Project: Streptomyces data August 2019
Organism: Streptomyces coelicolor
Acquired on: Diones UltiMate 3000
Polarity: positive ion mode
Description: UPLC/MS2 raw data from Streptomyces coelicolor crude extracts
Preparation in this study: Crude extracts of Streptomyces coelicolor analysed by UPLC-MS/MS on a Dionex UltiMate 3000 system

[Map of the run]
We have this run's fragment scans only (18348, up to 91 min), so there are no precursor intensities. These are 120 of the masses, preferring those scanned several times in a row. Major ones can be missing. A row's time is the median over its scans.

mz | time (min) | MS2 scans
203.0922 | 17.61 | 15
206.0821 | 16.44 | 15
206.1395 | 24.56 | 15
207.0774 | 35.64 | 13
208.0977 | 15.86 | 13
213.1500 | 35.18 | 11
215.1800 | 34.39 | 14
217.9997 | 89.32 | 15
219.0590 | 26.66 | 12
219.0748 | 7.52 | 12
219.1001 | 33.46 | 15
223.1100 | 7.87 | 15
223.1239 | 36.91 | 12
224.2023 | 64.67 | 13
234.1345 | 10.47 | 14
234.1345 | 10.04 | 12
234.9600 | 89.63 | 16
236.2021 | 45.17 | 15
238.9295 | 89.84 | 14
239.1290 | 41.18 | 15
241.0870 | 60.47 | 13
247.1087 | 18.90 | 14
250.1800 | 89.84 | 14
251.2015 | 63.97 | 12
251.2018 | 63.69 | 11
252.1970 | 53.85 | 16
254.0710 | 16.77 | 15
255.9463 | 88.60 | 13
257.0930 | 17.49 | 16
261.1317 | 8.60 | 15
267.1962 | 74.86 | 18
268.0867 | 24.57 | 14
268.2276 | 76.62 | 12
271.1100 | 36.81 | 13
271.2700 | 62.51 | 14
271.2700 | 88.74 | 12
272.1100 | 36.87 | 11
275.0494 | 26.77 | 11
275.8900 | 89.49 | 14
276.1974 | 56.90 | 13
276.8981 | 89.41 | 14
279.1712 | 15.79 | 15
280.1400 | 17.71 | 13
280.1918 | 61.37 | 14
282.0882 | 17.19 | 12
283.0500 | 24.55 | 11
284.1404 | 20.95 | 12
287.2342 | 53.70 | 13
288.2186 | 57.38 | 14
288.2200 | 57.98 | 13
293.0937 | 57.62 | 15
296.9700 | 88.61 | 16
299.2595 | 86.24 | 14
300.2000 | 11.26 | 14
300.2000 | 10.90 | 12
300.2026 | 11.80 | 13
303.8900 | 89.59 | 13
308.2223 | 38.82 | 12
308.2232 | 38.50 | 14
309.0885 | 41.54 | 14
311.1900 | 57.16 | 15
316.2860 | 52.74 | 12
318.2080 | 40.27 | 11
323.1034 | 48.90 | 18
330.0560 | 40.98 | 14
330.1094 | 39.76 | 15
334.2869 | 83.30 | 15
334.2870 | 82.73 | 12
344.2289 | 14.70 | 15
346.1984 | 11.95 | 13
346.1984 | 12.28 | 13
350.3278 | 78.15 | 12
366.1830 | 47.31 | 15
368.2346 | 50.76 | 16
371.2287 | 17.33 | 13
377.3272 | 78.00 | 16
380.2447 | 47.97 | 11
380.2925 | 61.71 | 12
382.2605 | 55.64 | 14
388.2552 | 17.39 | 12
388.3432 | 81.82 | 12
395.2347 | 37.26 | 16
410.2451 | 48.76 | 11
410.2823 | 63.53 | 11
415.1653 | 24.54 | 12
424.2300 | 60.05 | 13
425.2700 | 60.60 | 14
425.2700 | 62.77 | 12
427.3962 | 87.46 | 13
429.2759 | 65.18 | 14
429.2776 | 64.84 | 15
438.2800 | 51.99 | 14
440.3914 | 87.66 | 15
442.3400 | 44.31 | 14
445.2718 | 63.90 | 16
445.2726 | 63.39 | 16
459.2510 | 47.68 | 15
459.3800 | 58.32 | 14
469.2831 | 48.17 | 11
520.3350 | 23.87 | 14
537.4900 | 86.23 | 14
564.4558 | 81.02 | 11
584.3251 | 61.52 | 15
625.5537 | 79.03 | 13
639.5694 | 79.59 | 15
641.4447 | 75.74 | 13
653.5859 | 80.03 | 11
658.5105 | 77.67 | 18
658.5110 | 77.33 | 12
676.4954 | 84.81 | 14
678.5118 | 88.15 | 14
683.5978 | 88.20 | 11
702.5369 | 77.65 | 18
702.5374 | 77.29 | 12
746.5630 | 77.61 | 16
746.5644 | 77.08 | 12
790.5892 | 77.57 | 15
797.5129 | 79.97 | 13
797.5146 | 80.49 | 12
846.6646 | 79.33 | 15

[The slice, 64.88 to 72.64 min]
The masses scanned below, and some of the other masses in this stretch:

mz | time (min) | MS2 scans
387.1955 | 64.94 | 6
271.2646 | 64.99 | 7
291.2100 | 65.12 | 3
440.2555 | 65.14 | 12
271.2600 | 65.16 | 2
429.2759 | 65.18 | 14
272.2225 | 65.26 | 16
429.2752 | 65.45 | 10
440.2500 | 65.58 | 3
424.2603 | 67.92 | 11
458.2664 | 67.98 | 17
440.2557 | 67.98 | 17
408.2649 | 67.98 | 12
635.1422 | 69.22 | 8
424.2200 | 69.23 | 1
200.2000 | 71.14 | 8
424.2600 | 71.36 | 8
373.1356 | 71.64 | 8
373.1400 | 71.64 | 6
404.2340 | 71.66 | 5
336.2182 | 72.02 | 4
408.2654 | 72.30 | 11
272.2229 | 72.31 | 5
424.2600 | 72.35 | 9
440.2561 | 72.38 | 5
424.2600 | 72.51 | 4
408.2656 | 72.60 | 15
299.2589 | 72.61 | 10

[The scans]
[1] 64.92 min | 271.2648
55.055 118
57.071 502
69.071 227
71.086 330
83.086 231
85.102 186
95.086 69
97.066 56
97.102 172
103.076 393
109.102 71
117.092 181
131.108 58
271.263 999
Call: Fragments with one fitting formula: 131.108 C7H15O2+, 117.092 C6H13O2+, 103.076 C5H11O2+, 97.102 C7H13+, 85.102 C6H13+, 83.086 C6H11+, 71.086 C5H11+, 69.071 C5H9+.

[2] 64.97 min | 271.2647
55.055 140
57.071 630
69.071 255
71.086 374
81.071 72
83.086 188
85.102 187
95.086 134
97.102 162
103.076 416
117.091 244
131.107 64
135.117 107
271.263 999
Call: Fragments with one fitting formula: 131.107 C7H15O2+, 103.076 C5H11O2+, 97.102 C7H13+, 85.102 C6H13+, 83.086 C6H11+, 71.086 C5H11+, 69.071 C5H9+.

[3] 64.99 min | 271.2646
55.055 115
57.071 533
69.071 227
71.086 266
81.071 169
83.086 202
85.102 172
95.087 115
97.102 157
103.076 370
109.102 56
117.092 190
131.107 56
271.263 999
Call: Fragments with one fitting formula: 131.107 C7H15O2+, 117.092 C6H13O2+, 103.076 C5H11O2+, 97.102 C7H13+, 85.102 C6H13+, 83.086 C6H11+, 71.086 C5H11+, 69.071 C5H9+.

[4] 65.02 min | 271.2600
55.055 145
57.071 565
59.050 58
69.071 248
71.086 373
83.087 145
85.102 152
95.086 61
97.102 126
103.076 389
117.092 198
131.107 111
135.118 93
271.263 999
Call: Fragments with one fitting formula: 71.086 C5H11+.

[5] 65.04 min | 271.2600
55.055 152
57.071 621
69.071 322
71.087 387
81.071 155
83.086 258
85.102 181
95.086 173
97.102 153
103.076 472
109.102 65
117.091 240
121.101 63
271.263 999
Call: Fragments with one fitting formula: 71.087 C5H11+, 69.071 C5H9+, 55.055 C4H7+.

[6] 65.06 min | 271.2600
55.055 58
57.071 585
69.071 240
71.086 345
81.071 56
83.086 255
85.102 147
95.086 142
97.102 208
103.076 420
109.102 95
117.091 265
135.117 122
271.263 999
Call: Fragments with one fitting formula: 71.086 C5H11+, 69.071 C5H9+.

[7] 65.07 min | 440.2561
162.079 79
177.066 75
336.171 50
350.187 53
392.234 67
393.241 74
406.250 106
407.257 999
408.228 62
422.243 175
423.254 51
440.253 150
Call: Ion formula probably C25H34N3O4+. The call may need more than this one scan.

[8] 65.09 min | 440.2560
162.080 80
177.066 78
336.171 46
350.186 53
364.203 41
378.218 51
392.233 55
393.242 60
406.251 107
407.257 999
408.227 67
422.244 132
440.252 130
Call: Ion formula probably C25H34N3O4+. The call may need more than this one scan.

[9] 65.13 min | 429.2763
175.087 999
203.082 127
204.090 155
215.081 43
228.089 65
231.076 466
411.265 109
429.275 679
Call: Ranked ion formulas (unconfirmed): C21H43NaO5P+ 0.12.

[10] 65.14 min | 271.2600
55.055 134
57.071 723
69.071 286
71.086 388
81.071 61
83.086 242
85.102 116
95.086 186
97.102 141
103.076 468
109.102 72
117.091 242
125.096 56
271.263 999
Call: Fragments with one fitting formula: 71.086 C5H11+, 69.071 C5H9+.

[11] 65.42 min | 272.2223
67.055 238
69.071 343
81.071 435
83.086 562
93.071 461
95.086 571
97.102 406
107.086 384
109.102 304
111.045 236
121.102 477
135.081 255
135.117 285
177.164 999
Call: Likely formula C15H26O3 ([M+NH4]+, ion C15H30NO3+). (p = 0.95).
Fragment ions:
177.164 C13H21+
135.117 C10H15+
135.081 C9H11O+
121.102 C9H13+
111.045 C6H7O2+
109.102 C8H13+
107.086 C8H11+
97.102 C7H13+
95.086 C7H11+
93.071 C7H9+
83.086 C6H11+
81.071 C6H9+
69.071 C5H9+
67.055 C5H7+

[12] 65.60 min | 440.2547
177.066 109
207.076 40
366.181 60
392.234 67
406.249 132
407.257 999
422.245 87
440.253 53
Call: Ion formula probably C25H34N3O4+. A better scan would help confirm this.

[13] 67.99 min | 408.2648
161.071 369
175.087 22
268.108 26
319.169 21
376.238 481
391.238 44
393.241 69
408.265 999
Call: Ion formula probably C25H34N3O2+. A better scan would help confirm this.

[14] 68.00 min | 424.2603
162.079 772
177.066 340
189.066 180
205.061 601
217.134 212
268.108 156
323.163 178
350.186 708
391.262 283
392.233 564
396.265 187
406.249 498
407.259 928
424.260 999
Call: Composition C25H34N3O3+; not identified further. A better scan would help confirm this.

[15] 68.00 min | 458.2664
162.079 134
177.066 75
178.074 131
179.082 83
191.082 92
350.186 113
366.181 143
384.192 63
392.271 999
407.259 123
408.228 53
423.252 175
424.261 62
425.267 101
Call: Ion formula probably C25H36N3O5+. A better scan would help confirm this.

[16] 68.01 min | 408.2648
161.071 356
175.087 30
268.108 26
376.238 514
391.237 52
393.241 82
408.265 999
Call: Ion formula probably C25H34N3O2+. A better scan would help confirm this.

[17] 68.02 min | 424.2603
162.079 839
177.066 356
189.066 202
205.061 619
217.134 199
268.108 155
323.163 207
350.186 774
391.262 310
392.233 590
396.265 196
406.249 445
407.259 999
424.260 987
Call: Composition C25H34N3O3+; not identified further. A better scan would help confirm this. (p = 0.92).
Fragment ions:
424.260 C25H34N3O3+ (precursor)
407.259 C25H33N3O2+•
217.134 C13H17N2O+
205.061 C10H9N2O3+
189.066 C10H9N2O2+
177.066 C9H9N2O2+
162.079 C9H10N2O+•

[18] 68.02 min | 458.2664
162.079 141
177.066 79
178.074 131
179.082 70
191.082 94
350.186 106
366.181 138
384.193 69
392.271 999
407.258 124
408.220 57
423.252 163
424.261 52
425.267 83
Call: Ion formula probably C25H36N3O5+. A better scan would help confirm this.

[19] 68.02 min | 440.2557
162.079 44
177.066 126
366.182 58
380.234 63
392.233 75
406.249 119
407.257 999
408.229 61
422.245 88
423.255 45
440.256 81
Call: Ion formula probably C25H34N3O4+. Another ion of the same compound would help confirm this.

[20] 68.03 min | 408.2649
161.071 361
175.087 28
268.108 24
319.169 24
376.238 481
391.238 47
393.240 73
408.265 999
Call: Ion formula probably C25H34N3O2+. A better scan would help confirm this.

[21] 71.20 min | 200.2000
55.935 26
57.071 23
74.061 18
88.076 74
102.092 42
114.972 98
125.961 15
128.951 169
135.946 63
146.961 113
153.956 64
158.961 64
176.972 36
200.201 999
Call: Fragments with one fitting formula: 102.092 C5H12NO+, 88.076 C4H10NO+, 74.061 C3H8NO+.

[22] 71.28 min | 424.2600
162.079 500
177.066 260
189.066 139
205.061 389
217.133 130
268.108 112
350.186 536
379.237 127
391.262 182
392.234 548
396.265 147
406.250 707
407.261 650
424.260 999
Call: Neutral losses: H2O to 406.250, CO to 396.265, CH4O to 392.234.

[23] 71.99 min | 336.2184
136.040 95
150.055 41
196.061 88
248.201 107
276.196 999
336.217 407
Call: Composition C19H30NO4+; not identified further.

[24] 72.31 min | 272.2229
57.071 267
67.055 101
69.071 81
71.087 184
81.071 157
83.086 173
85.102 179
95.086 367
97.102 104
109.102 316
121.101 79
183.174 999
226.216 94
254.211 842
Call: Composition C15H30NO3+; not identified further. (p = 0.98).
Fragment ions:
183.174 C12H23O+
121.101 C9H13+
109.102 C8H13+
97.102 C7H13+
95.086 C7H11+
85.102 C6H13+
83.086 C6H11+
81.071 C6H9+
71.087 C5H11+
69.071 C5H9+
67.055 C5H7+
57.071 C4H9+

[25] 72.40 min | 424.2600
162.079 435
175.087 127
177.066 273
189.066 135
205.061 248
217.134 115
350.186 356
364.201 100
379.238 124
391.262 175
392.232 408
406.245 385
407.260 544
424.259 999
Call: Fragments with one fitting formula: 162.079 C7H8N5+.

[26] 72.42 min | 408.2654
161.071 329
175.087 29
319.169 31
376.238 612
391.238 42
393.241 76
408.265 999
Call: Ion formula probably C25H34N3O2+. A better scan would help confirm this.

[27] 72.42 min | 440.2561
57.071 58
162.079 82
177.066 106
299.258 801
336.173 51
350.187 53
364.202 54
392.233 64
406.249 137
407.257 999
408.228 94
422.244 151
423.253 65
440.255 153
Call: Ion formula probably C25H34N3O4+. The call may need more than this one scan.

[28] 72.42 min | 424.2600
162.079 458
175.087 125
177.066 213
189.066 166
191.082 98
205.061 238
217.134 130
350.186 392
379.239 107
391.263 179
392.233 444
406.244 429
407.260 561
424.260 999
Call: Ion formula probably C25H34N3O3+. A better scan would help confirm this.

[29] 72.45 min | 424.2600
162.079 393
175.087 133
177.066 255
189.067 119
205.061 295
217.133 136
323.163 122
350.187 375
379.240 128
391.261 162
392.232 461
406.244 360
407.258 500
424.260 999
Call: Ion formula probably C25H34N3O3+. A better scan would help confirm this.

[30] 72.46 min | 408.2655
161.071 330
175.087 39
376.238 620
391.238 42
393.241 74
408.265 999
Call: Ion formula probably C25H34N3O2+. A better scan would help confirm this.

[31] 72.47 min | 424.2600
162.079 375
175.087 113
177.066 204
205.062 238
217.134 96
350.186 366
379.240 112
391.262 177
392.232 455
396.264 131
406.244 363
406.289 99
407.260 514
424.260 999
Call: Composition C25H34N3O3+; not identified further. A better scan would help confirm this. (p = 0.91).
Fragment ions:
424.260 C25H34N3O3+ (precursor)
407.260 C25H33N3O2+•
379.240 C24H31N2O2+
217.134 C13H17N2O+
205.062 C10H9N2O3+
177.066 C9H9N2O2+
175.087 C10H11N2O+
162.079 C9H10N2O+•

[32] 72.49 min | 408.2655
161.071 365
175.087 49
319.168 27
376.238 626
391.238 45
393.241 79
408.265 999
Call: Ion formula probably C25H34N3O2+. A better scan would help confirm this.

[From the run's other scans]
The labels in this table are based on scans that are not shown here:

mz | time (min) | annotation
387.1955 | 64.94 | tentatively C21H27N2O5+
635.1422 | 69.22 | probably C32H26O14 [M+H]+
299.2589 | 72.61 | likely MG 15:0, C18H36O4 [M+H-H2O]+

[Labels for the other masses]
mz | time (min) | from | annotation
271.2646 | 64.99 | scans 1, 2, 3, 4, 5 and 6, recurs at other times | no label (perhaps background, or a peak's tail)
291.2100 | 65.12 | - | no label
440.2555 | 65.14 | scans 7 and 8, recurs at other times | tentatively C25H34N3O4+ (perhaps background, or a peak's tail)
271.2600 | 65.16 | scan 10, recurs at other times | no label (perhaps background, or a peak's tail)
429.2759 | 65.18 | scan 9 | no label
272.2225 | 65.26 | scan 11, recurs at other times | probably C15H26O3 [M+NH4]+ (perhaps background, or a peak's tail)
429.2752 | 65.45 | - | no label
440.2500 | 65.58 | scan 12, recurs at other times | tentatively C25H34N3O4+ (perhaps background, or a peak's tail)
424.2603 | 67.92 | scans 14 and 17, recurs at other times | probably C25H34N3O3+ (perhaps background, or a peak's tail)
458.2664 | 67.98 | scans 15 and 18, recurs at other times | tentatively C25H36N3O5+ (perhaps background, or a peak's tail)
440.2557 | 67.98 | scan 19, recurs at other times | tentatively C25H34N3O4+ (perhaps background, or a peak's tail)
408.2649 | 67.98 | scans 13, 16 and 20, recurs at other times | tentatively C25H34N3O2+ (perhaps background, or a peak's tail)
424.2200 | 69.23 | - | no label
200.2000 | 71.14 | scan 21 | no label
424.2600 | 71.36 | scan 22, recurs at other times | no label (perhaps background, or a peak's tail)
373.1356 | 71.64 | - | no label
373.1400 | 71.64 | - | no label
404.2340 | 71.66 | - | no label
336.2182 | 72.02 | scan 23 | probably C19H30NO4+
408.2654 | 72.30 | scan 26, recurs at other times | tentatively C25H34N3O2+ (perhaps background, or a peak's tail)
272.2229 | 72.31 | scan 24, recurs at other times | C15H30NO3+ (perhaps background, or a peak's tail)
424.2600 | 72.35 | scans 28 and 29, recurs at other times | tentatively C25H34N3O3+ (perhaps background, or a peak's tail)
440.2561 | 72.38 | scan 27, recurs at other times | tentatively C25H34N3O4+ (perhaps background, or a peak's tail)
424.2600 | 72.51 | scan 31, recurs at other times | probably C25H34N3O3+ (perhaps background, or a peak's tail)
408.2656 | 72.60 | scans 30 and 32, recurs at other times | tentatively C25H34N3O2+ (perhaps background, or a peak's tail)